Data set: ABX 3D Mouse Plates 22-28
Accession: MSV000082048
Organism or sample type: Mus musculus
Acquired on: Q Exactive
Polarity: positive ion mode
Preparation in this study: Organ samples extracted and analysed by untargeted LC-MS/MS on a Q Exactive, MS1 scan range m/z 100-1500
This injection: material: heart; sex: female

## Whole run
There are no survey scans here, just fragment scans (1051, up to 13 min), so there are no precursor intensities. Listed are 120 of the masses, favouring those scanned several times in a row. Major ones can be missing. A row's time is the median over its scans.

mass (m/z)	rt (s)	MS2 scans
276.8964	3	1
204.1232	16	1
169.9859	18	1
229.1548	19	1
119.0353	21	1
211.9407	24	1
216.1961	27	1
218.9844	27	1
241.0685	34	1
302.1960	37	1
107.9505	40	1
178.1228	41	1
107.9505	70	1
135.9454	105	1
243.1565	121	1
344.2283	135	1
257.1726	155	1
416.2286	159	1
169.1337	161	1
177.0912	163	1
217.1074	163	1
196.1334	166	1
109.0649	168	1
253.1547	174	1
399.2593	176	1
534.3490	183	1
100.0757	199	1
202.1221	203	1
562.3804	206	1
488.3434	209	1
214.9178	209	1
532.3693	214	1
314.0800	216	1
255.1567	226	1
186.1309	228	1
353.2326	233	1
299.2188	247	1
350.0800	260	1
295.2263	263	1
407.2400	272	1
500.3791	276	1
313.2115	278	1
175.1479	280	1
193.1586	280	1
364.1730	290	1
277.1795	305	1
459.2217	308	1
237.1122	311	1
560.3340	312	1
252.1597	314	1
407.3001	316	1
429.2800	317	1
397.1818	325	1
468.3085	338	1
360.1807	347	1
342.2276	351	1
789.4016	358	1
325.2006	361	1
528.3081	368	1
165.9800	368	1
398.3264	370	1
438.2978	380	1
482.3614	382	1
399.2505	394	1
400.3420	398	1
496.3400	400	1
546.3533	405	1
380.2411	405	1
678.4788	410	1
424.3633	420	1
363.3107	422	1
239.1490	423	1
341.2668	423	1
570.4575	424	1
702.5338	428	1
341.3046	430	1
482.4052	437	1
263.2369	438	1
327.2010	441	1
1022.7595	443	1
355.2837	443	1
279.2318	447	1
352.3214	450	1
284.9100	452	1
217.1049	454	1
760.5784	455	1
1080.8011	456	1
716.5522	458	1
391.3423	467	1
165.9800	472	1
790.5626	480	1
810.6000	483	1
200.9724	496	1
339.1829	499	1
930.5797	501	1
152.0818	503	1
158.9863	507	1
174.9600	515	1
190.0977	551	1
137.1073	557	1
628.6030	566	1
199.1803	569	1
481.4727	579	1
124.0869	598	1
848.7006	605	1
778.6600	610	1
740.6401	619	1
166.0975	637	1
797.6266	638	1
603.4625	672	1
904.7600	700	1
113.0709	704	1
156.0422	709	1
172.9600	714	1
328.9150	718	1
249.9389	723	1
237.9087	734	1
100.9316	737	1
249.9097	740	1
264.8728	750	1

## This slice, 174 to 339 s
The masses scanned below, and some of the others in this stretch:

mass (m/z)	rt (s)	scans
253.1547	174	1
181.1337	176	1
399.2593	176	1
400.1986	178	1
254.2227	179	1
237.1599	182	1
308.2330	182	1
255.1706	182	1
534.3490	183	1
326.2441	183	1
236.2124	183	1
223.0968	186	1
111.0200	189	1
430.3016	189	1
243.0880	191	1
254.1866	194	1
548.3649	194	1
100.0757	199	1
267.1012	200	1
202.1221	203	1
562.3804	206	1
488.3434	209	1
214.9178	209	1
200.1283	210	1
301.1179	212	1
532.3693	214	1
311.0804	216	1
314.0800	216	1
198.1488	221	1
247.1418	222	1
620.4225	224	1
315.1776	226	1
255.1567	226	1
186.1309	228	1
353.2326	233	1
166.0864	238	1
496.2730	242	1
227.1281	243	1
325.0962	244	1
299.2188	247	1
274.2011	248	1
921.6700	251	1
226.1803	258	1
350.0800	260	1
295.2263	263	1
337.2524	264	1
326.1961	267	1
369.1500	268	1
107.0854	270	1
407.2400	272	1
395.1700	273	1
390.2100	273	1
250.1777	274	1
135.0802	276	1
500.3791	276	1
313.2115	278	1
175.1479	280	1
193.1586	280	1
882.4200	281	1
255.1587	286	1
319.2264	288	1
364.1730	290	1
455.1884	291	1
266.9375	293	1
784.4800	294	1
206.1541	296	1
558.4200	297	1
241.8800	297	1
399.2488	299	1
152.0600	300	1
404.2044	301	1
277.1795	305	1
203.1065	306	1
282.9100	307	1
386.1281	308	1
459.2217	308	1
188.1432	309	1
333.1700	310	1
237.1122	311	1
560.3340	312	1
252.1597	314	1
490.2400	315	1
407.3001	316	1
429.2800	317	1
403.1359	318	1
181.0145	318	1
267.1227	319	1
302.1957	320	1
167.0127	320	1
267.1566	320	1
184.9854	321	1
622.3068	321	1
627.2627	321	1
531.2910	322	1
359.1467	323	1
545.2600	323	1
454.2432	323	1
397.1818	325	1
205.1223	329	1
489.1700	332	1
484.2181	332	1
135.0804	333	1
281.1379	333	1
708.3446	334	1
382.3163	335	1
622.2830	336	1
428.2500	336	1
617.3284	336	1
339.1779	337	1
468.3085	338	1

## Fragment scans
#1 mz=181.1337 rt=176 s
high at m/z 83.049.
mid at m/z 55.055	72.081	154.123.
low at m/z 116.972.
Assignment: Likely formula C10H16N2O ([M+H]+, ion C10H17N2O+).
Assigned peaks:
  55.055 C4H7+
  72.081 C4H10N+
  83.049 C5H7O+
  154.123 C9H16NO+

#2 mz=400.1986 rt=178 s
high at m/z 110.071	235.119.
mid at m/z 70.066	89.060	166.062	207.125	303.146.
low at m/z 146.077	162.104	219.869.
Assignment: [M+H]+ of C20H25N5O4; probably O=C(O)C(Cc1ccccc1)NC(=O)C(Cc1cnc[nH]1)NC(=O)C1CCCN1 or a near isomer.
Assigned peaks:
  70.066 C4H8N+
  110.071 C5H8N3+
  166.062 C7H8N3O2+
  207.125 C10H15N4O+
  235.119 C11H15N4O2+
  303.146 C15H19N4O3+

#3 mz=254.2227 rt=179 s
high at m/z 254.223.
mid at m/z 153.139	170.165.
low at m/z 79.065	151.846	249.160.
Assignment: Tentative composition C14H28N3O+.
Candidates for C14H28N3O [M]+, with the chance of each:
  C[N+]1(CCN=C(N)C2CCCCC2)CCOCC1, p=0.12
  something else, p=0.88
Assigned peaks:
  153.139 C9H17N2+
  170.165 C9H20N3+
  254.223 precursor

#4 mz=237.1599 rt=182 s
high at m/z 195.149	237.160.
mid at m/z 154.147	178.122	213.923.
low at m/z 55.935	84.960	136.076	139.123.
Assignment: Tentative composition C13H21N2O2+.
Assigned peaks:
  136.076 C8H10NO+
  139.123 C8H15N2+
  178.122 C11H16NO+
  195.149 C11H19N2O+
  237.160 precursor

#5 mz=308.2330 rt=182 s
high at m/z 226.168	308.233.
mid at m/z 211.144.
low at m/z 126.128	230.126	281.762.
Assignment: Tentative composition C17H30N3O2+. Another ion of the same compound would help confirm this.
Assigned peaks:
  126.128 C8H16N+
  211.144 C11H19N2O2+
  308.233 precursor

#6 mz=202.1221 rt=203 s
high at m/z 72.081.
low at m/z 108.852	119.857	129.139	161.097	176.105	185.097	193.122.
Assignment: Tentative composition C13H16NO+.
Assigned peaks:
  72.081 C4H10N+
  161.097 C11H13O+
  185.097 C13H13O+

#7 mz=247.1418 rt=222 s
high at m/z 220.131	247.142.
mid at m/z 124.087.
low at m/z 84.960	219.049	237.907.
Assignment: Precursor loses HCN to 220.131. Low-mass fragments fit 124.087 C6H10N3+.

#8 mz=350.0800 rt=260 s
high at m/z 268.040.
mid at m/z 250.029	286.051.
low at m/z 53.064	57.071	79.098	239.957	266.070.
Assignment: Ranked ion formulas (unconfirmed): C15H16N3O5S+ 0.73. Top candidate: [M+H]+ of C15H15N3O5S. Assuming C15H16N3O5S+: peaks explained: 286.051 C10H12N3O5S+, 268.040 C10H10N3O4S+, 250.029 C10H8N3O3S+, 57.071 C4H9+.

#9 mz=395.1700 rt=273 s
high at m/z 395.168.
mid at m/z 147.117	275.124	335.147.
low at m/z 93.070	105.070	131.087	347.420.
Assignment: Low-mass fragments fit 147.117 C11H15+, 105.070 C8H9+, 93.070 C7H9+.

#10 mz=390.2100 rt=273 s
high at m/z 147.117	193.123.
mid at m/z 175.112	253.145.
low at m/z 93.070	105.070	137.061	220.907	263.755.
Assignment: Low-mass fragments fit 147.117 C11H15+, 105.070 C8H9+, 93.070 C7H9+. Ranked ion formulas (unconfirmed): C16H33NNaO8+ 0.37.

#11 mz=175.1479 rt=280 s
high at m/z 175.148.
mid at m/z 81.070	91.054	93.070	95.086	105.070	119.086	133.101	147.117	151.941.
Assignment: The ion is C13H19+. Possibly formed in the source.
Assigned peaks:
  81.070 C6H9+
  91.054 C7H7+
  93.070 C7H9+
  95.086 C7H11+
  105.070 C8H9+
  119.086 C9H11+
  133.101 C10H13+
  147.117 C11H15+
  175.148 precursor

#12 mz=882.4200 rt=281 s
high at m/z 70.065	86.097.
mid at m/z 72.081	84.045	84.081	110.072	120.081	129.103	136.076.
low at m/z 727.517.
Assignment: Low-mass fragments fit 136.076 C8H10NO+, 129.103 C6H13N2O+, 120.081 C8H10N+, 86.097 C5H12N+, 84.081 C5H10N+, 84.045 C4H6NO+, 72.081 C4H10N+, 70.065 C4H8N+.

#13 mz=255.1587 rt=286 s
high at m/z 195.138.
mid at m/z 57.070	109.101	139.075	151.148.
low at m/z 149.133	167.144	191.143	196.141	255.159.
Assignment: The ion is C14H23O4+.
Assigned peaks:
  57.070 C4H9+
  109.101 C8H13+
  139.075 C8H11O2+
  149.133 C11H17+
  151.148 C11H19+
  167.144 C11H19O+
  191.143 C13H19O+
  195.138 C12H19O2+
  255.159 precursor

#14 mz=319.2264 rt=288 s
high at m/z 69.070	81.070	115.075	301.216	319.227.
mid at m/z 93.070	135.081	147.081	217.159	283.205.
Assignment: The ion is C20H31O3+.
Assigned peaks:
  69.070 C5H9+
  81.070 C6H9+
  93.070 C7H9+
  115.075 C6H11O2+
  135.081 C9H11O+
  147.081 C10H11O+
  217.159 C15H21O+
  283.205 C20H27O+
  301.216 C20H29O2+
  319.227 precursor

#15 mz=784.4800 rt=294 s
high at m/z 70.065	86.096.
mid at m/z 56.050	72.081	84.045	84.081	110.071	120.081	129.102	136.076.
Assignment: Low-mass fragments fit 136.076 C8H10NO+, 129.102 C6H13N2O+, 120.081 C8H10N+, 110.071 C5H8N3+, 86.096 C5H12N+, 84.081 C5H10N+, 84.045 C4H6NO+, 72.081 C4H10N+, 70.065 C4H8N+, 56.050 C3H6N+.

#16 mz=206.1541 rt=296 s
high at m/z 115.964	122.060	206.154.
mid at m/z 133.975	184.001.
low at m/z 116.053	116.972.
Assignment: Tentative composition C13H20NO+. This spectrum alone may not be enough to confirm it. Much of the strong signal is not assigned to this ion.

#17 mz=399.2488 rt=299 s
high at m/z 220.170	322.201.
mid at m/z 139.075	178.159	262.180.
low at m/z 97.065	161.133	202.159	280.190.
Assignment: Likely formula C20H31NO6 ([M+NH4]+, ion C20H35N2O6+). Another ion of the same compound would help confirm this.
Assigned peaks:
  97.065 C6H9O+
  139.075 C8H11O2+
  161.133 C12H17+
  178.159 C12H20N+
  202.159 C14H20N+
  220.170 C14H22NO+
  262.180 C16H24NO2+
  280.190 C16H26NO3+
  322.201 C18H28NO4+

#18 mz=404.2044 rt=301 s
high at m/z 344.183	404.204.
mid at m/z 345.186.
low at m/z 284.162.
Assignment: Comes out with scan 17, and the two masses fit one molecule, C20H31NO6, as [M+NH4]+ there and [M+Na]+ here. So this ion is probably C20H31NNaO6+.
Assigned peaks:
  284.162 C16H23NNaO2+
  344.183 C18H27NNaO4+
  404.204 precursor

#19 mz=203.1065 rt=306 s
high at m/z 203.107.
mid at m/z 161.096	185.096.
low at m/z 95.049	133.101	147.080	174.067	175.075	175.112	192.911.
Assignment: The ion is C13H15O2+.
Assigned peaks:
  95.049 C6H7O+
  133.101 C10H13+
  147.080 C10H11O+
  161.096 C11H13O+
  175.075 C11H11O2+
  175.112 C12H15O+
  185.096 C13H13O+
  203.107 precursor

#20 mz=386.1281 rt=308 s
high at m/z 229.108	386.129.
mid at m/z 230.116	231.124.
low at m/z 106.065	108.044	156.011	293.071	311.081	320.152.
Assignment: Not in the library, but it fragments like Sulfapyrazole (Cc1cc(NS(=O)(=O)c2ccc(N)cc2)n(-c2ccccc2)n1) offset by +57.0215 = +C2H3NO. That gives C18H19N5O3S ([M+H]+). Treat the relationship as a lead only.
Assigned peaks:
  106.065 C7H8N+
  108.044 C6H6NO+
  156.011 C6H6NO2S+
  229.108 C12H13N4O+
  230.116 C12H14N4O+•
  231.124 C12H15N4O+
  293.071 C12H13N4O3S+
  386.129 precursor

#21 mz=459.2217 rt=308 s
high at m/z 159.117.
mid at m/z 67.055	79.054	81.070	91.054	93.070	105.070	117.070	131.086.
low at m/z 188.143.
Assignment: Tentative composition C22H35O10+.
Assigned peaks:
  67.055 C5H7+
  79.054 C6H7+
  81.070 C6H9+
  91.054 C7H7+
  93.070 C7H9+
  105.070 C8H9+
  117.070 C9H9+
  131.086 C10H11+
  159.117 C12H15+

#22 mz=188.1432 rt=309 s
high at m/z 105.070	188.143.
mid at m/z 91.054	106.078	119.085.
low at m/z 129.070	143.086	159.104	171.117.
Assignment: The ion is C13H18N+. Likely class: Benzene and substituted derivatives.
Assigned peaks:
  91.054 C7H7+
  105.070 C8H9+
  106.078 C8H10+•
  119.085 C9H11+
  129.070 C10H9+
  143.086 C11H11+
  171.117 C13H15+
  188.143 precursor

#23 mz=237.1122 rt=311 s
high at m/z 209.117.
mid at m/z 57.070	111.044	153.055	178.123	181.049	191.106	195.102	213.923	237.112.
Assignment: The ion is C13H17O4+.
Assigned peaks:
  57.070 C4H9+
  111.044 C6H7O2+
  153.055 C8H9O3+
  181.049 C9H9O4+
  191.106 C12H15O2+
  195.102 C11H15O3+
  209.117 C12H17O3+
  237.112 precursor

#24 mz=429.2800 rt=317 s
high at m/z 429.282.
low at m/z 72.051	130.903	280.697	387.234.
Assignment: Tentative composition C21H42NaO7+. Another ion of the same compound would help confirm this.

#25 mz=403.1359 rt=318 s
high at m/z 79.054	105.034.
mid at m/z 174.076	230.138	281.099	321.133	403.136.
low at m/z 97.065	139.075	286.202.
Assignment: Likely formula C19H24O8 ([M+Na]+, ion C19H24NaO8+).
Candidates for C19H24O8 [M+Na]+, with the chance of each:
  CC(=O)OCC(CCOC(=O)c1ccccc1)(COC(C)=O)COC(C)=O (in silico), p=0.13
  COC(C=CC(OC(C)=O)C(COC(C)=O)OC(=O)c1ccccc1)OC, p=0.03
  something else, p=0.84
Assigned peaks:
  79.054 C6H7+
  97.065 C6H9O+
  105.034 C7H5O+
  139.075 C8H11O2+
  281.099 C12H18NaO6+
  321.133 C17H21O6+
  403.136 precursor

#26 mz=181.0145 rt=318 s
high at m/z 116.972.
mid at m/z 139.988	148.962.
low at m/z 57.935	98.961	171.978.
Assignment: Likely inorganic or metal-containing ion.

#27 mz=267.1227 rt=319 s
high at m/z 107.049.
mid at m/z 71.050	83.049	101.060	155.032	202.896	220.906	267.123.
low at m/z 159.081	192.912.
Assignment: The ion is C14H19O5+.
Assigned peaks:
  71.050 C4H7O+
  83.049 C5H7O+
  101.060 C5H9O2+
  107.049 C7H7O+
  159.081 C11H11O+
  267.123 precursor

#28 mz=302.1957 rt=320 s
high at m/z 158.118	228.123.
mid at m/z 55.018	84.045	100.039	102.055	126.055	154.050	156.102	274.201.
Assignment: Likely formula C15H27NO5 ([M+H]+, ion C15H28NO5+).
Assigned peaks:
  55.018 C3H3O+
  84.045 C4H6NO+
  100.039 C4H6NO2+
  102.055 C4H8NO2+
  126.055 C6H8NO2+
  154.050 C7H8NO3+
  156.102 C8H14NO2+
  158.118 C8H16NO2+
  228.123 C11H18NO4+
  274.201 C14H28NO4+

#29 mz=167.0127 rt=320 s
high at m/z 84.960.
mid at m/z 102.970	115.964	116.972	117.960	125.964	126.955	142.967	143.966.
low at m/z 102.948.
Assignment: Likely inorganic or metal-containing ion.

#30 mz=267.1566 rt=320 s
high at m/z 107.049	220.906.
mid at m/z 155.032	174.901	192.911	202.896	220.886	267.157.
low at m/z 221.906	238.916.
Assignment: Unknown.

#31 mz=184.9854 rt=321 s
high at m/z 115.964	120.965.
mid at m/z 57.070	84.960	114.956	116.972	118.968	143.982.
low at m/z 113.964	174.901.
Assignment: Likely inorganic or metal-containing ion.

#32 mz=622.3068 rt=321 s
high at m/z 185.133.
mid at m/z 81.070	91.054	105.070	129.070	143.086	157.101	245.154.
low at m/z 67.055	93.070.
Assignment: Tentative composition C28H48NO14+. Likely class: Prenol lipids.
Candidates for C28H44O14 [M+NH4]+, with the chance of each:
  C=C(C(=O)OC)C1CCC2(C)C(OC3OC(CO)C(O)C(O)C3O)CCC(=C)C2C1OC1OC(CO)C(O)C(O)C1O (in silico), p=0.07
  C=C(C(=O)OC)C1CCC2(C)C(OC3OC(CO)C(OC4OC(CO)C(O)C(O)C4O)C(O)C3O)CCC(=C)C2C1O (in silico), p=0.03
  something else, p=0.90
Assigned peaks:
  67.055 C5H7+
  81.070 C6H9+
  91.054 C7H7+
  93.070 C7H9+
  105.070 C8H9+
  129.070 C10H9+
  143.086 C11H11+
  157.101 C12H13+
  185.133 C14H17+
  245.154 C16H21O2+

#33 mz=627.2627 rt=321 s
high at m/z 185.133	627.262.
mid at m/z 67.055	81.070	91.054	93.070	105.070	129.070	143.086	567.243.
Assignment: Tentative composition C28H44NaO14+. Another ion of the same compound would help confirm this.
Assigned peaks:
  67.055 C5H7+
  81.070 C6H9+
  91.054 C7H7+
  93.070 C7H9+
  105.070 C8H9+
  129.070 C10H9+
  143.086 C11H11+
  185.133 C14H17+
  567.243 C26H40NaO12+
  627.262 precursor

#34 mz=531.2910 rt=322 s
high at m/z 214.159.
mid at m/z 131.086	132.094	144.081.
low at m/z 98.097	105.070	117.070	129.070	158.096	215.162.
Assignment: Ranked ion formulas (unconfirmed): C25H43N2O10+ 0.57. Assuming C25H43N2O10+: peaks explained: 214.159 C15H20N+, 158.096 C11H12N+, 144.081 C10H10N+, 131.086 C10H11+, 129.070 C10H9+, 117.070 C9H9+, 105.070 C8H9+, 98.097 C6H12N+.

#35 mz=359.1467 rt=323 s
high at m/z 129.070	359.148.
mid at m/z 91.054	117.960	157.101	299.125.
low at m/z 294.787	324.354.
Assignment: Likely formula C18H24O6 ([M+Na]+, ion C18H24NaO6+).
Candidates for C18H24O6 [M+Na]+, with the chance of each:
  CC(=O)OCC(CCc1ccccc1)(COC(C)=O)COC(C)=O (in silico), p=0.07
  [(3R,4S,6R)-4,6-diacetyloxy-6-phenylhexan-3-yl] acetate, CCC(OC(C)=O)C(CC(OC(C)=O)c1ccccc1)OC(C)=O, p=0.05
  CC(=O)OC(C)c1cc(C(C)OC(C)=O)cc(C(C)OC(C)=O)c1, p=0.04
  something else, p=0.84
Assigned peaks:
  91.054 C7H7+
  129.070 C10H9+
  157.101 C12H13+
  299.125 C16H20NaO4+
  359.148 precursor

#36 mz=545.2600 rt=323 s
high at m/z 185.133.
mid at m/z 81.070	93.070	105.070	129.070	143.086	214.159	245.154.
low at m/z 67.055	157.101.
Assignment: Formula only (level 4): C33H34F2N2O3, [M+H]+.
Assigned peaks:
  67.055 C5H7+
  81.070 C6H9+
  93.070 C7H9+
  105.070 C8H9+
  129.070 C10H9+
  157.101 C12H13+
  185.133 C14H17+
  245.154 C16H21O2+

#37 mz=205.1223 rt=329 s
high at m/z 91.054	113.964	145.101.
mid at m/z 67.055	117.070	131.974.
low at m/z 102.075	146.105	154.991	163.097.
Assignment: The ion is C13H17O2+.
Assigned peaks:
  67.055 C5H7+
  91.054 C7H7+
  117.070 C9H9+
  145.101 C11H13+

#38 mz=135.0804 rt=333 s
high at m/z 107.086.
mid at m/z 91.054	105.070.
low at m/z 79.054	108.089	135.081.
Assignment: The ion is C9H11O+. Likely class: Benzene and substituted derivatives.
Assigned peaks:
  79.054 C6H7+
  91.054 C7H7+
  105.070 C8H9+
  107.086 C8H11+
  135.081 precursor

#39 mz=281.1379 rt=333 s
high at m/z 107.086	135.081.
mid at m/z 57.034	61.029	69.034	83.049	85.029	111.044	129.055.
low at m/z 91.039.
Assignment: The ion is C15H21O5+.
Candidates for C15H22O6 [M+H-H2O]+, with the chance of each:
  Cc1ccc(C2OC(CO)C(O)C(C(O)CO)O2)cc1C, p=0.27
  Cc1ccc(C2OCC(O)C(C(O)C(O)CO)O2)cc1C, p=0.09
  Cc1ccc(C2OCC(O)C(C(O)C(O)CO)O2)c(C)c1, p=0.07
  something else, p=0.57
Assigned peaks:
  57.034 C3H5O+
  61.029 C2H5O2+
  69.034 C4H5O+
  83.049 C5H7O+
  85.029 C4H5O2+
  91.039 C3H7O3+
  107.086 C8H11+
  111.044 C6H7O2+
  129.055 C6H9O3+
  135.081 C9H11O+

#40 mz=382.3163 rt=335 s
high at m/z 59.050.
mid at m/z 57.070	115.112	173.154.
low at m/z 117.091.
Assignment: Likely formula C19H40O6 ([M+NH4]+, ion C19H44NO6+). Likely class: Organooxygen compounds.
Candidates for C19H40O6 [M+NH4]+, with the chance of each:
  5,8,11,14-tetramethyl-4,7,10,13,16-pentaoxaicosan-2-ol, CCCCOCC(C)OCC(C)OCC(C)OCC(C)OCC(C)O, p=0.21
  CCCCOC(C)COC(C)COC(C)COC(C)COC(C)CO, p=0.10
  CC(C)COC(C)COC(C)COC(C)COC(C)COC(C)CO, p=0.06
  something else, p=0.63
Assigned peaks:
  57.070 C4H9+
  59.050 C3H7O+
  115.112 C7H15O+
  117.091 C6H13O2+
  173.154 C10H21O2+

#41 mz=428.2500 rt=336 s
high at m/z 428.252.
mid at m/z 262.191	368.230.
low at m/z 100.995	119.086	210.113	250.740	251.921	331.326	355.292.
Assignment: The ion is C22H35N3NaO4+. Another ion of the same compound would help confirm this.
Assigned peaks:
  119.086 C9H11+
  210.113 C11H16NO3+
  368.230 C20H31N3NaO2+
  428.252 precursor

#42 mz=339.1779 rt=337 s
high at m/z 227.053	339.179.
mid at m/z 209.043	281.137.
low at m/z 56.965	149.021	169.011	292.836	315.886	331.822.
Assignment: Likely formula C16H28O6 ([M+Na]+, ion C16H28NaO6+).
Assigned peaks:
  149.021 C6H6NaO3+
  169.011 C5H6NaO5+
  209.043 C8H10NaO5+
  227.053 C8H12NaO6+
  281.137 C13H22NaO5+
  339.179 precursor

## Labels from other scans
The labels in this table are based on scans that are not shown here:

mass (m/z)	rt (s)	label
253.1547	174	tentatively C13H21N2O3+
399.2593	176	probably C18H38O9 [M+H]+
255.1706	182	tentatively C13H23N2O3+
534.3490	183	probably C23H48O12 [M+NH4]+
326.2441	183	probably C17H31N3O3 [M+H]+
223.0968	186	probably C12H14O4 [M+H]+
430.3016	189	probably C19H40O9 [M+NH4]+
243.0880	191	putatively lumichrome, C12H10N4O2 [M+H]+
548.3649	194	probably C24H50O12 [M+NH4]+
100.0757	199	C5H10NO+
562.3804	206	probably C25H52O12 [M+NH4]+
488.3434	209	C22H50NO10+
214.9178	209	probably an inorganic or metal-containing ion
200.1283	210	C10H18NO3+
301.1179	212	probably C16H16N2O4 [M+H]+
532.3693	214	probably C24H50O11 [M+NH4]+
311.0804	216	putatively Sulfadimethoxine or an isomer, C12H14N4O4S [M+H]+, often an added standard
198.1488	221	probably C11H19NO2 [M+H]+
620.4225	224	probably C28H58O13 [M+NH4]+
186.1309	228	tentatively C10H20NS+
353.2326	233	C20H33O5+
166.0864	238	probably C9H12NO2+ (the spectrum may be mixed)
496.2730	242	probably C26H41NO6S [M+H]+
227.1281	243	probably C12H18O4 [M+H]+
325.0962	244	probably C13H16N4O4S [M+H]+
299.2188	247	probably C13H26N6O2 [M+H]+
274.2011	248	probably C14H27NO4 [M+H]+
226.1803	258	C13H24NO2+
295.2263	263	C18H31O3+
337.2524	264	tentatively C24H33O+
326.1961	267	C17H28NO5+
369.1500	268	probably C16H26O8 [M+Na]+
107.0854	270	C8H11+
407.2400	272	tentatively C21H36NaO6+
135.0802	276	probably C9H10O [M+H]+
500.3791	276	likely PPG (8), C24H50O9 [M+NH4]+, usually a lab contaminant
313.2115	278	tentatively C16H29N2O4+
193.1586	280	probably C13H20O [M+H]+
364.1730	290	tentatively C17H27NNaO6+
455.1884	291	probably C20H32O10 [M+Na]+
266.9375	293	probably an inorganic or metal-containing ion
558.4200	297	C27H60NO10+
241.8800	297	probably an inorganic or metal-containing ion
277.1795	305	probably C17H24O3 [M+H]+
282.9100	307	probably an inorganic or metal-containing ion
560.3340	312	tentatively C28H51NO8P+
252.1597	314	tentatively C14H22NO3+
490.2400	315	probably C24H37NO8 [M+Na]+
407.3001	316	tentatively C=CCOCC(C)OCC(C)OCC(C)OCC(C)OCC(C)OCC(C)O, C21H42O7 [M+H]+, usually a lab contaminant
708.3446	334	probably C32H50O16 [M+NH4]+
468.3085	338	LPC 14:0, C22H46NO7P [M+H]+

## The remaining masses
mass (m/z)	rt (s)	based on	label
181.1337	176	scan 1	probably C10H16N2O [M+H]+
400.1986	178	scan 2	likely O=C(O)C(Cc1ccccc1)NC(=O)C(Cc1cnc[nH]1)NC(=O)C1CCCN1 or an isomer, C20H25N5O4 [M+H]+
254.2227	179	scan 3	tentatively C14H28N3O+
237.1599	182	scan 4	tentatively C13H21N2O2+
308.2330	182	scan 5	tentatively C17H30N3O2+
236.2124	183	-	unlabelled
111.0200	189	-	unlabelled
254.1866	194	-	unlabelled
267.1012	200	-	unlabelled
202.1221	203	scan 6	tentatively C13H16NO+
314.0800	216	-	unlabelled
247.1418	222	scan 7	unlabelled
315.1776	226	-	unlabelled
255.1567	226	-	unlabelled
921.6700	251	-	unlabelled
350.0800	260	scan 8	unlabelled
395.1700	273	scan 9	unlabelled
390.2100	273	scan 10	unlabelled
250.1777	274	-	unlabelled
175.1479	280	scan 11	C13H19+
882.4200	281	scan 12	unlabelled
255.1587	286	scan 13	C14H23O4+
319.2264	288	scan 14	C20H31O3+
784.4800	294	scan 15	unlabelled
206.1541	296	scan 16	tentatively C13H20NO+ (the spectrum may be mixed)
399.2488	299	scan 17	probably C20H31NO6 [M+NH4]+
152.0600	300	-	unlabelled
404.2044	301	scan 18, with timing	probably [M+Na]+ of the molecule that gives 399.2488 (C20H31NO6)
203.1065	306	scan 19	C13H15O2+
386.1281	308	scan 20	probably C18H19N5O3S [M+H]+
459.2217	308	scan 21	tentatively C22H35O10+
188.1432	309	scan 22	C13H18N+
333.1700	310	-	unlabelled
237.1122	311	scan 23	C13H17O4+
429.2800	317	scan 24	tentatively C21H42NaO7+
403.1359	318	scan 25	probably C19H24O8 [M+Na]+
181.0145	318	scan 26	probably an inorganic or metal-containing ion
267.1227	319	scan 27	C14H19O5+
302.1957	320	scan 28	probably C15H27NO5 [M+H]+
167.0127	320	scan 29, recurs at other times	probably an inorganic or metal-containing ion (perhaps background, or a peak's tail)
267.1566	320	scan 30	unlabelled
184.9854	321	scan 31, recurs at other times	probably an inorganic or metal-containing ion (perhaps background, or a peak's tail)
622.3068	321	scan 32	tentatively C28H48NO14+
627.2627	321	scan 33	tentatively C28H44NaO14+
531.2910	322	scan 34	unlabelled
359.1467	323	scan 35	probably C18H24O6 [M+Na]+
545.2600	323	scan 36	probably C33H34F2N2O3 [M+H]+
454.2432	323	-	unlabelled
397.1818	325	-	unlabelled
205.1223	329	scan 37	C13H17O2+
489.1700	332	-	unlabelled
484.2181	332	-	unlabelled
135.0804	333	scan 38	C9H11O+
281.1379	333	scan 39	C15H21O5+
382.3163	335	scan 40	probably C19H40O6 [M+NH4]+
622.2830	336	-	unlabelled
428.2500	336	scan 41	probably C22H35N3NaO4+
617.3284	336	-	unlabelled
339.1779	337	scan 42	probably C16H28O6 [M+Na]+

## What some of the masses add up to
- At 299 s, 2 masses probably come from one molecule, C20H31NO6: 399.2488 [M+NH4]+ and 404.2044 [M+Na]+.